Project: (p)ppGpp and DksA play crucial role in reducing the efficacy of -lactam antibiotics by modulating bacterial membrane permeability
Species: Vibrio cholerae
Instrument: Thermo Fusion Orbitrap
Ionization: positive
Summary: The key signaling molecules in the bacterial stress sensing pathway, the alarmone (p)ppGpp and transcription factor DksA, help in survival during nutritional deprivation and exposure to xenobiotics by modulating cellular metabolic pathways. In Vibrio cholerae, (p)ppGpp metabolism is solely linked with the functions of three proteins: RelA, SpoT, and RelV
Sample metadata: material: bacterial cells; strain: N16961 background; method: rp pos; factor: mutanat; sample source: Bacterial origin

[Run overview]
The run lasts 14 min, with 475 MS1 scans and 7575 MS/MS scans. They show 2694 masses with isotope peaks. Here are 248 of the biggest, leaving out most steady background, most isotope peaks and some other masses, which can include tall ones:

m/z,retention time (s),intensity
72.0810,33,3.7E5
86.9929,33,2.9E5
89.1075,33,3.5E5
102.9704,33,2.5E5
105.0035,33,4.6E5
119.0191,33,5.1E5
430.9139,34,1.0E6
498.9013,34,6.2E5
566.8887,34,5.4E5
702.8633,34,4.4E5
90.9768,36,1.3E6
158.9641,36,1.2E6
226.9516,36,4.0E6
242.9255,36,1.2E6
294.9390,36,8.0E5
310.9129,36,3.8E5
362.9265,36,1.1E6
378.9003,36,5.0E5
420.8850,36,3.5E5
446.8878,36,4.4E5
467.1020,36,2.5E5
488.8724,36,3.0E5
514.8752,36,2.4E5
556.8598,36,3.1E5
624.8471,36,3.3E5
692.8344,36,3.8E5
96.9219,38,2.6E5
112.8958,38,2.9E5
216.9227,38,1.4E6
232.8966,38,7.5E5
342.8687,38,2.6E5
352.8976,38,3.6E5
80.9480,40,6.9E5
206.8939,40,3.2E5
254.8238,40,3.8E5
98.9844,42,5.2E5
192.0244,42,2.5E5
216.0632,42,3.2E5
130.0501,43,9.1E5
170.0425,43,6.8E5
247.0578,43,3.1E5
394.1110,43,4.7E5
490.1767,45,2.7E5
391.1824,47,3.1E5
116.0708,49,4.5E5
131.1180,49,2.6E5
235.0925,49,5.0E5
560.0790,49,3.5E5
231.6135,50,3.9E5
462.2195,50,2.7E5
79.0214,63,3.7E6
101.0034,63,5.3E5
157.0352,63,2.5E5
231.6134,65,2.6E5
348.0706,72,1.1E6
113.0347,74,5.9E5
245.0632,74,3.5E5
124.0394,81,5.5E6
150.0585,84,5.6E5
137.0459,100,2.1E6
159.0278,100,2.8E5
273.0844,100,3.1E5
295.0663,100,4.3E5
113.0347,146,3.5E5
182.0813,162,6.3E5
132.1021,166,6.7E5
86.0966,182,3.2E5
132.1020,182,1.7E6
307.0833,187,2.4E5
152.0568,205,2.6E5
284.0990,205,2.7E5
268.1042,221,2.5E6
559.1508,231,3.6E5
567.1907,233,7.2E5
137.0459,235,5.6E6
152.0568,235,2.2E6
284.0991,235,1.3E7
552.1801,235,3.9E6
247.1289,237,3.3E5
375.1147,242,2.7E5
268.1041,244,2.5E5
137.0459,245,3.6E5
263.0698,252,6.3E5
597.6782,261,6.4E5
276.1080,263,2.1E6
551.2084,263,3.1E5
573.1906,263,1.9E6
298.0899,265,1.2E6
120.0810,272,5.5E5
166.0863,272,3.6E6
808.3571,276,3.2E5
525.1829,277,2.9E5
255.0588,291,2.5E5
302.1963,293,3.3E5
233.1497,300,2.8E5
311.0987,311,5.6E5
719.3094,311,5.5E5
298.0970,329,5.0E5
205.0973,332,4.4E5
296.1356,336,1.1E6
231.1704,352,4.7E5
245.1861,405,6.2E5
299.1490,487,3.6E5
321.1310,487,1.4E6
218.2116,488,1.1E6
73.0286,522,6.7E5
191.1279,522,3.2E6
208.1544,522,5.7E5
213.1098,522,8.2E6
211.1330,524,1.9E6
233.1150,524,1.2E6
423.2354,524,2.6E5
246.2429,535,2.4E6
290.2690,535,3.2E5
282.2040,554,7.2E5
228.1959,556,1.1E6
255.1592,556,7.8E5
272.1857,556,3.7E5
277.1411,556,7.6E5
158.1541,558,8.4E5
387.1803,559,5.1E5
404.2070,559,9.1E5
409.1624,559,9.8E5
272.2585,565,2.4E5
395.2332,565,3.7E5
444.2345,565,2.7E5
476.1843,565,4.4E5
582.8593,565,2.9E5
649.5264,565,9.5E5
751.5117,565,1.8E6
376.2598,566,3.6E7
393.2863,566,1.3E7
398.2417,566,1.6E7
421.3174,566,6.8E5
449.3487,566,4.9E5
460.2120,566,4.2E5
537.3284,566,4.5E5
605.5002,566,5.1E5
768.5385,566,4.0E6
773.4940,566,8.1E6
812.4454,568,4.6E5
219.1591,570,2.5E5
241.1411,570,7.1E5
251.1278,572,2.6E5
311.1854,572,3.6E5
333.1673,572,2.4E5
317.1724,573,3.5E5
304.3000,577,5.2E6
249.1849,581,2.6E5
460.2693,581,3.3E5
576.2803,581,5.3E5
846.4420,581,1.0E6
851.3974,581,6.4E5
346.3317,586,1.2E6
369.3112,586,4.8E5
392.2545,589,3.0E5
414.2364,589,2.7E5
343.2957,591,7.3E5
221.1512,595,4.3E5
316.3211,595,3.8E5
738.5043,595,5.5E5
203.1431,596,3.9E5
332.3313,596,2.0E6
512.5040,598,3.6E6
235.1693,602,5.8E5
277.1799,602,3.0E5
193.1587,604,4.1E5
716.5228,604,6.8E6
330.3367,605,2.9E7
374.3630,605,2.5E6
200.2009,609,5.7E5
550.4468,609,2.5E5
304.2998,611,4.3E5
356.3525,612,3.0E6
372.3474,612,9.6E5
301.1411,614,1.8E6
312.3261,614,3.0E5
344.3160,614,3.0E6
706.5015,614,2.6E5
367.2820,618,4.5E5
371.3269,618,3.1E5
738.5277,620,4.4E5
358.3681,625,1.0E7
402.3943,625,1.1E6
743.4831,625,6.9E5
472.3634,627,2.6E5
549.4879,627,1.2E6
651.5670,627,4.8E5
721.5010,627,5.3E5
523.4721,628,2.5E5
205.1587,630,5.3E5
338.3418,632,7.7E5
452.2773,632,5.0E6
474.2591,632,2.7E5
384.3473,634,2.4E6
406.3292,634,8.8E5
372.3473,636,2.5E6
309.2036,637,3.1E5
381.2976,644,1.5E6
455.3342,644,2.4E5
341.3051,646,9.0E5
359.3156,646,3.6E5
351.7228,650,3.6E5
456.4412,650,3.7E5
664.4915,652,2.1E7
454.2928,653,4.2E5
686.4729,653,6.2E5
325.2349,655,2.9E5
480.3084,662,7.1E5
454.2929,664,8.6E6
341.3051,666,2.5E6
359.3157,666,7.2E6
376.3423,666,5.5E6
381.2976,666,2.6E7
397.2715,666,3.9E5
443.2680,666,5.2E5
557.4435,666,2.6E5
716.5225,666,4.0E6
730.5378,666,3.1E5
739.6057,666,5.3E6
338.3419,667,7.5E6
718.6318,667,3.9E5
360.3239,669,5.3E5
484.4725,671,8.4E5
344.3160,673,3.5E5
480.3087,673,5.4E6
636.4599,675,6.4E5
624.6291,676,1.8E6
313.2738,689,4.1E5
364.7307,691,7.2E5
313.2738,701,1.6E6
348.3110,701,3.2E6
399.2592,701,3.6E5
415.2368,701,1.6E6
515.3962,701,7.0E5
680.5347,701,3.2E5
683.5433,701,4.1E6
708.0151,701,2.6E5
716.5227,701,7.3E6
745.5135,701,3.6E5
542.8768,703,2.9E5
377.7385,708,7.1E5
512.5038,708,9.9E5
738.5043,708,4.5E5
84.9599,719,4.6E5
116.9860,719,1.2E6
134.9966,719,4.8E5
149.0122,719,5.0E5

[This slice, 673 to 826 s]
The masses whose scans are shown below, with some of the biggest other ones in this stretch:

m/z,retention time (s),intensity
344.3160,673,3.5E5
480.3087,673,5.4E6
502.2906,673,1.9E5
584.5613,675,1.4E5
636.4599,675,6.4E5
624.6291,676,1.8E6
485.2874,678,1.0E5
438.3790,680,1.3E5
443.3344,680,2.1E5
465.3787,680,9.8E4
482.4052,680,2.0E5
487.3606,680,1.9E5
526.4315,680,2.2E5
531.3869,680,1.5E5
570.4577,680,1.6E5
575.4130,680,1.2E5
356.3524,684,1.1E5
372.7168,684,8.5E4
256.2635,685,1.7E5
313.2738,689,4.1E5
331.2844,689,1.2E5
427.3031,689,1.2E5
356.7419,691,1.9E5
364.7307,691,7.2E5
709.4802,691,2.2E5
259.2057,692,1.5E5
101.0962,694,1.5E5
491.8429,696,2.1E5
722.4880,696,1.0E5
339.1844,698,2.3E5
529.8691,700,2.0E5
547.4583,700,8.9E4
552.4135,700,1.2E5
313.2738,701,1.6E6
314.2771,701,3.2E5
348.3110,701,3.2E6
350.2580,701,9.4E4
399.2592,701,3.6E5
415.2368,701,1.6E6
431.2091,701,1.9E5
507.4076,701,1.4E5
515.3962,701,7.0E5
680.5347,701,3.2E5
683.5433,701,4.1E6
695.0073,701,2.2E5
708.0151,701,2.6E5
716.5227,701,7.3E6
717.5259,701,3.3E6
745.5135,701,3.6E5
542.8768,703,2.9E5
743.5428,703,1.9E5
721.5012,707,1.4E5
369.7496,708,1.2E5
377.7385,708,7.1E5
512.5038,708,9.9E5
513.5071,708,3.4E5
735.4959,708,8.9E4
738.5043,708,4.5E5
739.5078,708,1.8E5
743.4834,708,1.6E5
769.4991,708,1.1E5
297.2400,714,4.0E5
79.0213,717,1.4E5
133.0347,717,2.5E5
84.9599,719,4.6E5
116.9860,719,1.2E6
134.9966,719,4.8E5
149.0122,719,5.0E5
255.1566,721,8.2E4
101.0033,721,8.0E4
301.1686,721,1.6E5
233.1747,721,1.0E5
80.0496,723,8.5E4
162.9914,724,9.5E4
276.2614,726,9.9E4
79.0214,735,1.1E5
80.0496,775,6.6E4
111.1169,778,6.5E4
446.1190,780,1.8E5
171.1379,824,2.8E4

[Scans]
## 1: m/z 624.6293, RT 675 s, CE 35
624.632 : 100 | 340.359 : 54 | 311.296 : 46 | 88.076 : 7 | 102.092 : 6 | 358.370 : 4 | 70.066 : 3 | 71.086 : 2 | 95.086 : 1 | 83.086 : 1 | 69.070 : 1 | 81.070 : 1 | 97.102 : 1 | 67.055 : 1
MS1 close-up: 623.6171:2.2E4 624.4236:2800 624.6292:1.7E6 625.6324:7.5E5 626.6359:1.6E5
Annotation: Tentatively 2-[2-hydroxyethyl(octadecyl)amino]ethyl octadecanoate, CCCCCCCCCCCCCCCCCCN(CCO)CCOC(=O)CCCCCCCCCCCCCCCCC or a related isomer (C40H81NO3, [M+H]+).
Fragment ions: 624.632 precursor; 358.370 C22H48NO2+; 340.359 C22H46NO+; 311.296 C20H39O2+; 102.092 C5H12NO+; 88.076 C4H10NO+; 71.086 C5H11+; 70.066 C4H8N+

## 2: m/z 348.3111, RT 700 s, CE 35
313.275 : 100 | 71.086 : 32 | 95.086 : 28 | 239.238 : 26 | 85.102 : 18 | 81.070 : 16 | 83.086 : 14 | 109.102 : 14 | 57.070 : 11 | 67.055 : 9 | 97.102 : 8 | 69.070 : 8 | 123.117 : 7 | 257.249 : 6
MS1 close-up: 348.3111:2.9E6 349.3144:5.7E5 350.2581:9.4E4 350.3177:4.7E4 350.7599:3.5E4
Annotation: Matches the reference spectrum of MG 16:0: C19H38O4, ion [M+NH4]+.
Fragment ions: 313.275 C19H37O3+ (loss of H2O + NH3); 257.249 C16H33O2+ (loss of C3H9NO2); 239.238 C16H31O+; 123.117 C9H15+; 109.102 C8H13+; 97.102 C7H13+; 95.086 C7H11+; 85.102 C6H13+; 83.086 C6H11+; 81.070 C6H9+; 71.086 C5H11+

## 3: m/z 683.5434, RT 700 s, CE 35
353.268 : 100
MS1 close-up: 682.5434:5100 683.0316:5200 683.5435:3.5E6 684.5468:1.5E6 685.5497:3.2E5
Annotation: Appears at about the same time as scan 2, and the two masses fit one molecule, C19H38O4, as [M+NH4]+ there and [2M+Na]+ here. Probably MG 16:0, C19H38O4, as [2M+Na]+. Another ion of the same compound would help confirm this.
Fragment ions: 353.268 C19H38NaO4+

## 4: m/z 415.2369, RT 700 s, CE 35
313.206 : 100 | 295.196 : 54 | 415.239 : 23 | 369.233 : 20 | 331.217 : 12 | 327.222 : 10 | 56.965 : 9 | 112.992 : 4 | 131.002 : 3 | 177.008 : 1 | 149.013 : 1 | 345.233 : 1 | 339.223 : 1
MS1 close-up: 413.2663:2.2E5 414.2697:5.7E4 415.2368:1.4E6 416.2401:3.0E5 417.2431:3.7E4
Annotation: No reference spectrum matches. Candidate ion formulas, none certain: C18H41O6P2+, score 0.40. Mass differences fit CH2O2 to 369.233.

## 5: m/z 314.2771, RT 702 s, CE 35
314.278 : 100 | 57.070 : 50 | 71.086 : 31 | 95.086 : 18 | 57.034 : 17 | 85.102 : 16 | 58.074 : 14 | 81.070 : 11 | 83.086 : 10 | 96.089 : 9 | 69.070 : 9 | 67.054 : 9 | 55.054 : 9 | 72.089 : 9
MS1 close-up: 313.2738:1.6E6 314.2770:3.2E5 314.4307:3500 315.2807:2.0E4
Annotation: The ion is C19H37O3+. The selected precursor is its M+1 isotope peak.

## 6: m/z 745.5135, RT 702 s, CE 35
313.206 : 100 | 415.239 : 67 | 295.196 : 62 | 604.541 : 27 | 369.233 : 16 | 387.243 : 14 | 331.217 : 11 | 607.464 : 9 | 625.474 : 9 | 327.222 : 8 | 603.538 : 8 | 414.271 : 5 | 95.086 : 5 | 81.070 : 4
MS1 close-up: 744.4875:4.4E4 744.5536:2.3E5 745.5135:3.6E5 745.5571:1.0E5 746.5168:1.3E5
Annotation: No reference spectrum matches. Candidate ion formulas, none certain: C40H74ClN2O8+, score 0.28.

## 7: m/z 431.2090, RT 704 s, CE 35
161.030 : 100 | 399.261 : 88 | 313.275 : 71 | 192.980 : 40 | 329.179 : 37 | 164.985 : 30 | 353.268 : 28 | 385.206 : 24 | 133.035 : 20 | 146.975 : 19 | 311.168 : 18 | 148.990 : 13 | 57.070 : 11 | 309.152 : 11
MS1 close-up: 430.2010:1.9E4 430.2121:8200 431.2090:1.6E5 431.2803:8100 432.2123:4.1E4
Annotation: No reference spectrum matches. No confident formula. Mass differences fit CH2O2 to 385.206. Small ions: 57.070 C4H9+.

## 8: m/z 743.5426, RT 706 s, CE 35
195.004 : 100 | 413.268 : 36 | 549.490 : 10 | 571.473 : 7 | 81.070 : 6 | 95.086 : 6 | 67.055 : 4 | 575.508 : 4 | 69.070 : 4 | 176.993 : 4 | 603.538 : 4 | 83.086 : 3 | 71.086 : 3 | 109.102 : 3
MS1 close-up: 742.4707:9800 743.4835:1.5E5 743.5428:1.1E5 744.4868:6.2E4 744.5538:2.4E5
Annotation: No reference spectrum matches. No confident formula. Small ions: 95.086 C7H11+, 81.070 C6H9+. The spectrum may be mixed.

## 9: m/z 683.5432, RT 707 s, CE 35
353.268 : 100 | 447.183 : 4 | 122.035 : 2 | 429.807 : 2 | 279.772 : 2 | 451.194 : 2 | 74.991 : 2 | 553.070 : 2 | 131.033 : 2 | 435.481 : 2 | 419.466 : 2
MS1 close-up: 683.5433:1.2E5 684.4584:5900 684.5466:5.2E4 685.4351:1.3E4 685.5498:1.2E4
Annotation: Appears at about the same time as scan 2, and together they fit one molecule, C19H38O4, as [M+NH4]+ there and [2M+Na]+ here. Probably MG 16:0, C19H38O4, as [2M+Na]+. Another ion of the same compound would help confirm this.
Fragment ions: 353.268 C19H38NaO4+

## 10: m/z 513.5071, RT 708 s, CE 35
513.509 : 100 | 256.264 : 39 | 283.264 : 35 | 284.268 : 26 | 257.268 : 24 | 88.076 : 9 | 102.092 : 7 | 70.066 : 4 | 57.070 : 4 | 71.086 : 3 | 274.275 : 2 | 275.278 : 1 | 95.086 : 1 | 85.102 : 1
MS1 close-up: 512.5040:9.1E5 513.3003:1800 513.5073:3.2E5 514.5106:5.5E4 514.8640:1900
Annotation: The ion is C32H66NO3+. The selected precursor is its M+1 isotope peak.

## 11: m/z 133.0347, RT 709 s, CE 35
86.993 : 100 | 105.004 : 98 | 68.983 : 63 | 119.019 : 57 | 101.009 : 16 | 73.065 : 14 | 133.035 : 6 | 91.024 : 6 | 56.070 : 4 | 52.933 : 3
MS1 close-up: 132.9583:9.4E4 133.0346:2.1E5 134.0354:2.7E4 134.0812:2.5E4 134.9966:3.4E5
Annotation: Probably not a sample metabolite as such: magnesium adduct ion, MgC3H9O4+.

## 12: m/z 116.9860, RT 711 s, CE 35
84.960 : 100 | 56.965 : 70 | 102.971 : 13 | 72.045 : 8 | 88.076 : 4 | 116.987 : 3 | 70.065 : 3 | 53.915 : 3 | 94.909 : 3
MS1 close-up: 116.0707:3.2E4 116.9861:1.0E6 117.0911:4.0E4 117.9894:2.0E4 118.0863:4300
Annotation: Likely inorganic or metal-containing ion.

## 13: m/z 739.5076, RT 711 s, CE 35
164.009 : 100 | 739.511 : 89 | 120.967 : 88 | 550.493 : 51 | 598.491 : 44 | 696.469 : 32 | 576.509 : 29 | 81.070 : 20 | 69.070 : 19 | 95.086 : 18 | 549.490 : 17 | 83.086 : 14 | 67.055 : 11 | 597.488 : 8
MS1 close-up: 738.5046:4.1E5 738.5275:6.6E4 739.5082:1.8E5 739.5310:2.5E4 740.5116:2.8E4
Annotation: The ion is C39H74NNaO8P+. The selected precursor is its M+1 isotope peak.

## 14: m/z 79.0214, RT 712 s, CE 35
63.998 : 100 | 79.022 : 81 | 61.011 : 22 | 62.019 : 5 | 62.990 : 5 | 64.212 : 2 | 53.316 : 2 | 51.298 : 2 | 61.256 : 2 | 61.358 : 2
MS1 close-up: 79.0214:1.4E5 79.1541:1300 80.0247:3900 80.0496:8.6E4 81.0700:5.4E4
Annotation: Dimethyl sulfoxide, C[S+](C)[O-]; C2H6OS, [M+H]+. No standard was run.
Possible structures for C2H6OS [M+H]+ (probability): Dimethyl sulfoxide, C[S+](C)[O-] 0.90; none of these 0.10
Fragment ions: 79.022 precursor; 62.990 CH3OS+ (loss of CH4); 61.011 C2H5S+ (loss of H2O)

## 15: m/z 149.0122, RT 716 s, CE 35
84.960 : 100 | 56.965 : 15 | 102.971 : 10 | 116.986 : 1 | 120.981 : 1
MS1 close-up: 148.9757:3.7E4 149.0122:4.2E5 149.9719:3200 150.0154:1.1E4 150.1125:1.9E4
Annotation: Probably not a sample metabolite as such: calcium adduct ion, CaC3H9O4+.

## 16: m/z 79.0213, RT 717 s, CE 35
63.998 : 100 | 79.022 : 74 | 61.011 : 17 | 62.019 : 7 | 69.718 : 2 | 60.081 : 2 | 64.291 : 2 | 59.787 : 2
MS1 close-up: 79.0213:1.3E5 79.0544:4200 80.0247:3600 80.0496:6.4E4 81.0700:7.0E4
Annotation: Dimethyl sulfoxide, C[S+](C)[O-]; C2H6OS, [M+H]+. No standard was run.
Possible structures for C2H6OS [M+H]+ (probability): Dimethyl sulfoxide, C[S+](C)[O-] 0.90; none of these 0.10
Fragment ions: 79.022 precursor; 61.011 C2H5S+ (loss of H2O)

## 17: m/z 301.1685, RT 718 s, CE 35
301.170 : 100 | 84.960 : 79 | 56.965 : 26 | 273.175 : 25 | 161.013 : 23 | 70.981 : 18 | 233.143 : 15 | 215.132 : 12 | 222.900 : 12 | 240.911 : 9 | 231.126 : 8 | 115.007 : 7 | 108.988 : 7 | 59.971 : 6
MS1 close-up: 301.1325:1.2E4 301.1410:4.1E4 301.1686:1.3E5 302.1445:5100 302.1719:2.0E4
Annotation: Probably not a sample metabolite as such: calcium adduct ion, CaC14H29O4+.

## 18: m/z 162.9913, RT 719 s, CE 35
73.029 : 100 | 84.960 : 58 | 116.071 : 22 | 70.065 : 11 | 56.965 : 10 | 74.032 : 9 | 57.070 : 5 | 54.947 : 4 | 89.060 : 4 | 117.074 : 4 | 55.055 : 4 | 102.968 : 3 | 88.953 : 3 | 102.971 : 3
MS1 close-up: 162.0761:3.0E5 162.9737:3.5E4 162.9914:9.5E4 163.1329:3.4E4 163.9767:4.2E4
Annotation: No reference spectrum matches. No confident formula. The spectrum may be mixed.

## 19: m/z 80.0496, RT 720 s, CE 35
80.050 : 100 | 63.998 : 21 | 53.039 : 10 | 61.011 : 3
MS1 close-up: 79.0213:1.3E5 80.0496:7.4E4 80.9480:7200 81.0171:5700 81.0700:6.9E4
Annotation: Ion formula probably C5H6N+.

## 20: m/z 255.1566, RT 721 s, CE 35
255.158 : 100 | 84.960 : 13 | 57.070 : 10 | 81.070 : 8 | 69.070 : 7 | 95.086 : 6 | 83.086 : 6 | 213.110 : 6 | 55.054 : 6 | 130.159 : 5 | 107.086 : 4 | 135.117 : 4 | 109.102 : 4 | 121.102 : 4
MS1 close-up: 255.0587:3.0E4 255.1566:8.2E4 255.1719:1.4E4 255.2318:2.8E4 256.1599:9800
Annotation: The ion is C12H24NaO4+. Another ion of the same compound would help confirm this. The spectrum may be mixed.
Fragment ions: 255.158 precursor; 213.110 C9H18NaO4+ (loss of C3H6); 135.117 C10H15+; 121.102 C9H13+; 109.102 C8H13+; 107.086 C8H11+; 95.086 C7H11+; 83.086 C6H11+; 81.070 C6H9+; 69.070 C5H9+; 57.070 C4H9+; 55.054 C4H7+

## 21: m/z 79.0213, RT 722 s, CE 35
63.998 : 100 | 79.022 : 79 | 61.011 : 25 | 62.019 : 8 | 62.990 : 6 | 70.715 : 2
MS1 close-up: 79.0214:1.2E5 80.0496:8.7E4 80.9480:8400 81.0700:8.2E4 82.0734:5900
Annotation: Dimethyl sulfoxide, C[S+](C)[O-]; C2H6OS, [M+H]+. No standard was run.
Possible structures for C2H6OS [M+H]+ (probability): Dimethyl sulfoxide, C[S+](C)[O-] 0.90; none of these 0.10
Fragment ions: 79.022 precursor; 62.990 CH3OS+ (loss of CH4); 61.011 C2H5S+ (loss of H2O)

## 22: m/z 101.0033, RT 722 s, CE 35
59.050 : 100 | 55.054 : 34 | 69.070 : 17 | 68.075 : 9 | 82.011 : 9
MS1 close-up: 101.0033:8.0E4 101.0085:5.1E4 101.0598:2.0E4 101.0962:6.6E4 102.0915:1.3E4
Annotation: The ion is C2H6NaOS+. Another ion of the same compound would help confirm this. Some main peaks are unassigned, so the spectrum may be mixed. The spectrum may be mixed.

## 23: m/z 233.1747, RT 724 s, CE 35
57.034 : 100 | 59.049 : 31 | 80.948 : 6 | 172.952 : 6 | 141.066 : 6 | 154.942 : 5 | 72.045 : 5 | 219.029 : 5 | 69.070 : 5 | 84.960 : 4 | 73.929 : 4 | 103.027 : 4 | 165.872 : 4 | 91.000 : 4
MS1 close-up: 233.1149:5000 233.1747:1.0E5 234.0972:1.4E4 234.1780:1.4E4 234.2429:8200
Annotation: The ion is C12H25O4+. A better scan would help confirm this.
Possible structures (probability): C=CCOCC(C)OCC(C)OCC(C)O as [M+H]+ 0.13; Tetrapropylene glycol, CC(O)COC(C)COC(C)COC(C)CO as [M+H-H2O]+ 0.04; none of these 0.83
Fragment ions: 69.070 C5H9+; 59.049 C3H7O+; 57.034 C3H5O+

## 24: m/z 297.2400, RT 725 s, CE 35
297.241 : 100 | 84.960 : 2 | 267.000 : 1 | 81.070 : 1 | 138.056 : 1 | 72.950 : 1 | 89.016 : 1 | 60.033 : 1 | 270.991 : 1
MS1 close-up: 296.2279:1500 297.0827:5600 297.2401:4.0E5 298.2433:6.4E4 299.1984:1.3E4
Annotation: The ion is C16H34NaO3+. Another ion of the same compound would help confirm this.

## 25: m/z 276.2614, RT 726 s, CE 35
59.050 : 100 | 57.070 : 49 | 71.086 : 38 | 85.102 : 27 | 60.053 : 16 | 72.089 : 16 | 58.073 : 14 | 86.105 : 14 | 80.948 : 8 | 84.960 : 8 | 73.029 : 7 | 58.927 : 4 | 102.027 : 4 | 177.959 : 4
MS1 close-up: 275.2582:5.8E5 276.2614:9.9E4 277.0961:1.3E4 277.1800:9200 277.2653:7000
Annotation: Likely formula C16H34O3 ([M+H]+, ion C16H35O3+). The selected precursor is its M+1 isotope peak.

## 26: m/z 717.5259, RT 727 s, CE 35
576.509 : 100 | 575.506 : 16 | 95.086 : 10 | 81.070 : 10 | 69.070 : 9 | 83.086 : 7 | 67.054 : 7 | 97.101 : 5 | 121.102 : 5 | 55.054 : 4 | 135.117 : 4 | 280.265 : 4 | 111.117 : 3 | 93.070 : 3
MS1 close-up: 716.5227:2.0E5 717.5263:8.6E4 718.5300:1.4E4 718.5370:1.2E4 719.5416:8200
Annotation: The ion is C39H75NO8P+. The selected precursor is its M+1 isotope peak.

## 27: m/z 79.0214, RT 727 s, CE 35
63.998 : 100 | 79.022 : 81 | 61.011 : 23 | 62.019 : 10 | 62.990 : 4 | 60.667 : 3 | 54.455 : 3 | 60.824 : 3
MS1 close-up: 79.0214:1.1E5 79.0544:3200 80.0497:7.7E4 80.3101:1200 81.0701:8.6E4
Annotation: Dimethyl sulfoxide, C[S+](C)[O-]; C2H6OS, [M+H]+. No standard was run.
Possible structures for C2H6OS [M+H]+ (probability): Dimethyl sulfoxide, C[S+](C)[O-] 0.90; none of these 0.10
Fragment ions: 79.022 precursor; 62.990 CH3OS+ (loss of CH4); 61.011 C2H5S+ (loss of H2O)

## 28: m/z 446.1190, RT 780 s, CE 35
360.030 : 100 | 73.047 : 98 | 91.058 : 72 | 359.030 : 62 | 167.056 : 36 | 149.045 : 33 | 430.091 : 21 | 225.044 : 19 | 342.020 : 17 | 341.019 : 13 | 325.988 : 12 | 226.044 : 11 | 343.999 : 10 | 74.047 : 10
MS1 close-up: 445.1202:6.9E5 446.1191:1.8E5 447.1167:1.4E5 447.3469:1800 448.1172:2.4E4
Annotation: Likely siloxane background ion.

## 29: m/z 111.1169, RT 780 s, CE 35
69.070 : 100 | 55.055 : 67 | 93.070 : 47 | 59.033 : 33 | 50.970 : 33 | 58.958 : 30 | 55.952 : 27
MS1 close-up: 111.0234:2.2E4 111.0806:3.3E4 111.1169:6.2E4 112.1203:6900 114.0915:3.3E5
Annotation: The ion is C8H15+. The spectrum may be mixed.

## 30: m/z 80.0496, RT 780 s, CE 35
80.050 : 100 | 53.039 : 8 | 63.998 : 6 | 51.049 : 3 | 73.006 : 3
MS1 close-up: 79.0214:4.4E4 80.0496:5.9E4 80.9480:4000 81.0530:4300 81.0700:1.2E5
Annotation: The ion is C5H6N+. A better scan would help confirm this.

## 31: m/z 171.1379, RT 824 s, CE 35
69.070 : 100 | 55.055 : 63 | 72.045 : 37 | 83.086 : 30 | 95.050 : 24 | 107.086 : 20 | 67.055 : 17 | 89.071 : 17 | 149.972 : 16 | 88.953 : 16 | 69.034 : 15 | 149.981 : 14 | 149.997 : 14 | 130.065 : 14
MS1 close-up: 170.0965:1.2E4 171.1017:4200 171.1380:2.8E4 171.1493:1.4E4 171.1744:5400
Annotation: Likely formula C10H18O2 ([M+H]+, ion C10H19O2+).
Possible structures for C10H18O2 [M+H]+ (probability): non-8-enyl formate, C=CCCCCCCCOC=O 0.06; 2,6-dimethylhept-5-enyl formate, CC(C)=CCCC(C)COC=O 0.06; none of these 0.88
Fragment ions: 107.086 C8H11+; 83.086 C6H11+ (loss of C4H8O2); 69.070 C5H9+; 69.034 C4H5O+; 67.055 C5H7+; 55.055 C4H7+

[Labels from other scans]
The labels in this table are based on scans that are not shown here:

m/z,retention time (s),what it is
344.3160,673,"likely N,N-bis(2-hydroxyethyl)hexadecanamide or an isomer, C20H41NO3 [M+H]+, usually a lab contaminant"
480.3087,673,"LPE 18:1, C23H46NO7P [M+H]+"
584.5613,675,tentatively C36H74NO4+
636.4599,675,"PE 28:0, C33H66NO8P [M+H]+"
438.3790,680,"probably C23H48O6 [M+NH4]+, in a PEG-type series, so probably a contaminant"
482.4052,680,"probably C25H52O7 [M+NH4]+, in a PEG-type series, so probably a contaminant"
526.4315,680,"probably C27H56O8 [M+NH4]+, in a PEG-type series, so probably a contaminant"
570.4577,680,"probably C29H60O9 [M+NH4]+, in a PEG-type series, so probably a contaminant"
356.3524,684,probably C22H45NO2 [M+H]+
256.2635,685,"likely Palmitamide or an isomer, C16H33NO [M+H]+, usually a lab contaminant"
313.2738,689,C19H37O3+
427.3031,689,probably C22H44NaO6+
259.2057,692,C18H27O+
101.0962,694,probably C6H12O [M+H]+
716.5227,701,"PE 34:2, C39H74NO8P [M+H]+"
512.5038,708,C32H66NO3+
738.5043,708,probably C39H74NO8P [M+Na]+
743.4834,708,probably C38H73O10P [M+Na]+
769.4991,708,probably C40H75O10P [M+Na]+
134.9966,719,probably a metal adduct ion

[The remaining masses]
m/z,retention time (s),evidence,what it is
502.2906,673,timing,probably [M+Na]+ of the molecule that gives 480.3087 (LPE 18:1)
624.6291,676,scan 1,"tentatively 2-[2-hydroxyethyl(octadecyl)amino]ethyl octadecanoate or an isomer, C40H81NO3 [M+H]+, usually a lab contaminant"
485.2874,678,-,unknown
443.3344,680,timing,"probably [M+Na]+ of the molecule that gives 438.3790 (C23H48O6), in a PEG-type series, so probably a contaminant"
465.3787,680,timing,"probably [M+H]+ of the molecule that gives 482.4052 (C25H52O7), in a PEG-type series, so probably a contaminant"
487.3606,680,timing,"probably [M+Na]+ of the molecule that gives 482.4052 (C25H52O7), in a PEG-type series, so probably a contaminant"
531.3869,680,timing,"probably [M+Na]+ of the molecule that gives 526.4315 (C27H56O8), in a PEG-type series, so probably a contaminant"
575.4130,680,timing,"probably [M+Na]+ of the molecule that gives 570.4577 (C29H60O9), in a PEG-type series, so probably a contaminant"
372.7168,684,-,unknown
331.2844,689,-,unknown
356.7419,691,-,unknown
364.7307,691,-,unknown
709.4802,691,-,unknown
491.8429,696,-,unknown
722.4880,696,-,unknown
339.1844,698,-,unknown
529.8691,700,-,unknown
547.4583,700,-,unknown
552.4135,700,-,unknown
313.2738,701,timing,probably [M+H-H2O]+ of the molecule that gives 348.3110 (putatively MG 16:0)
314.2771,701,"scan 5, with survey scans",probably an isotope peak of 313.2738
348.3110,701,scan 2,"putatively MG 16:0, C19H38O4 [M+NH4]+"
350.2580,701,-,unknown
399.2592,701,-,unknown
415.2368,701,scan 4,unknown
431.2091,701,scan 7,unknown
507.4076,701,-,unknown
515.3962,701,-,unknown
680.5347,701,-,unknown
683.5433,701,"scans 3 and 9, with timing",probably [2M+Na]+ of the molecule that gives 348.3110 (putatively MG 16:0)
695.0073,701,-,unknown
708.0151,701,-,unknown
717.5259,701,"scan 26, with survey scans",probably an isotope peak of 716.5227
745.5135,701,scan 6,unknown
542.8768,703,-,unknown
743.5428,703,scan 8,unknown
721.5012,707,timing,probably [M+H]+ of the molecule that gives 743.4834 (C38H73O10P)
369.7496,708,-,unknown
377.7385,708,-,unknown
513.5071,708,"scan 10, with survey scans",probably an isotope peak of 512.5038
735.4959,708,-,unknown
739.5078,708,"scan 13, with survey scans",probably an isotope peak of 738.5043
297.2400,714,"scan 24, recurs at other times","probably C16H34NaO3+ (perhaps background, or a peak's tail)"
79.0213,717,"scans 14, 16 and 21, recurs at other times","Dimethyl sulfoxide, C2H6OS [M+H]+, usually a lab contaminant (perhaps background, or a peak's tail)"
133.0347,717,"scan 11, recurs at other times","probably a magnesium adduct ion (perhaps background, or a peak's tail)"
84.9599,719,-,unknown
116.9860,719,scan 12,probably an inorganic or metal-containing ion
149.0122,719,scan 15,probably a calcium adduct ion
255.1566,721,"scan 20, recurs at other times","probably C12H24NaO4+ (the spectrum may be mixed) (perhaps background, or a peak's tail)"
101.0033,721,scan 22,probably C2H6NaOS+ (the spectrum may be mixed)
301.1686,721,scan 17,probably a calcium adduct ion
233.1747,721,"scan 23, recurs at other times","probably C12H25O4+ (perhaps background, or a peak's tail)"
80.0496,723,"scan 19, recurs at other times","tentatively C5H6N+ (perhaps background, or a peak's tail)"
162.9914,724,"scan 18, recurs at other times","unknown (perhaps background, or a peak's tail)"
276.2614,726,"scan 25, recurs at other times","perhaps an isotope peak of C16H35O3+ (perhaps background, or a peak's tail)"
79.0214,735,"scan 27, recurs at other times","Dimethyl sulfoxide, C2H6OS [M+H]+, usually a lab contaminant (perhaps background, or a peak's tail)"
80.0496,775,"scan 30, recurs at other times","probably C5H6N+ (perhaps background, or a peak's tail)"
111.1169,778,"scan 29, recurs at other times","probably C8H15+ (the spectrum may be mixed) (perhaps background, or a peak's tail)"
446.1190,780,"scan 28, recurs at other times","probably a siloxane background ion (perhaps background, or a peak's tail)"
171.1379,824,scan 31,probably C10H18O2 [M+H]+

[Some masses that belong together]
- At 673 s, 2 masses probably come from one molecule, LPE 18:1 (C23H46NO7P): 480.3087 [M+H]+ and 502.2906 [M+Na]+.
- At 680 s, 2 masses probably come from one molecule, C27H56O8, in a PEG-type series, so probably a contaminant: 526.4315 [M+NH4]+ and 531.3869 [M+Na]+.
- At 680 s, 3 masses probably come from one molecule, C25H52O7, in a PEG-type series, so probably a contaminant: 482.4052 [M+NH4]+, 465.3787 [M+H]+ and 487.3606 [M+Na]+.
- At 680 s, 2 masses probably come from one molecule, C29H60O9, in a PEG-type series, so probably a contaminant: 570.4577 [M+NH4]+ and 575.4130 [M+Na]+.
- At 680 s, 2 masses probably come from one molecule, C23H48O6, in a PEG-type series, so probably a contaminant: 438.3790 [M+NH4]+ and 443.3344 [M+Na]+.
- At 701 s, 3 masses probably come from one molecule, putatively MG 16:0 (C19H38O4): 348.3110 [M+NH4]+, 313.2738 [M+H-H2O]+ and 683.5433 [2M+Na]+.
- At 708 s, 2 masses probably come from one molecule, C38H73O10P: 743.4834 [M+Na]+ and 721.5012 [M+H]+.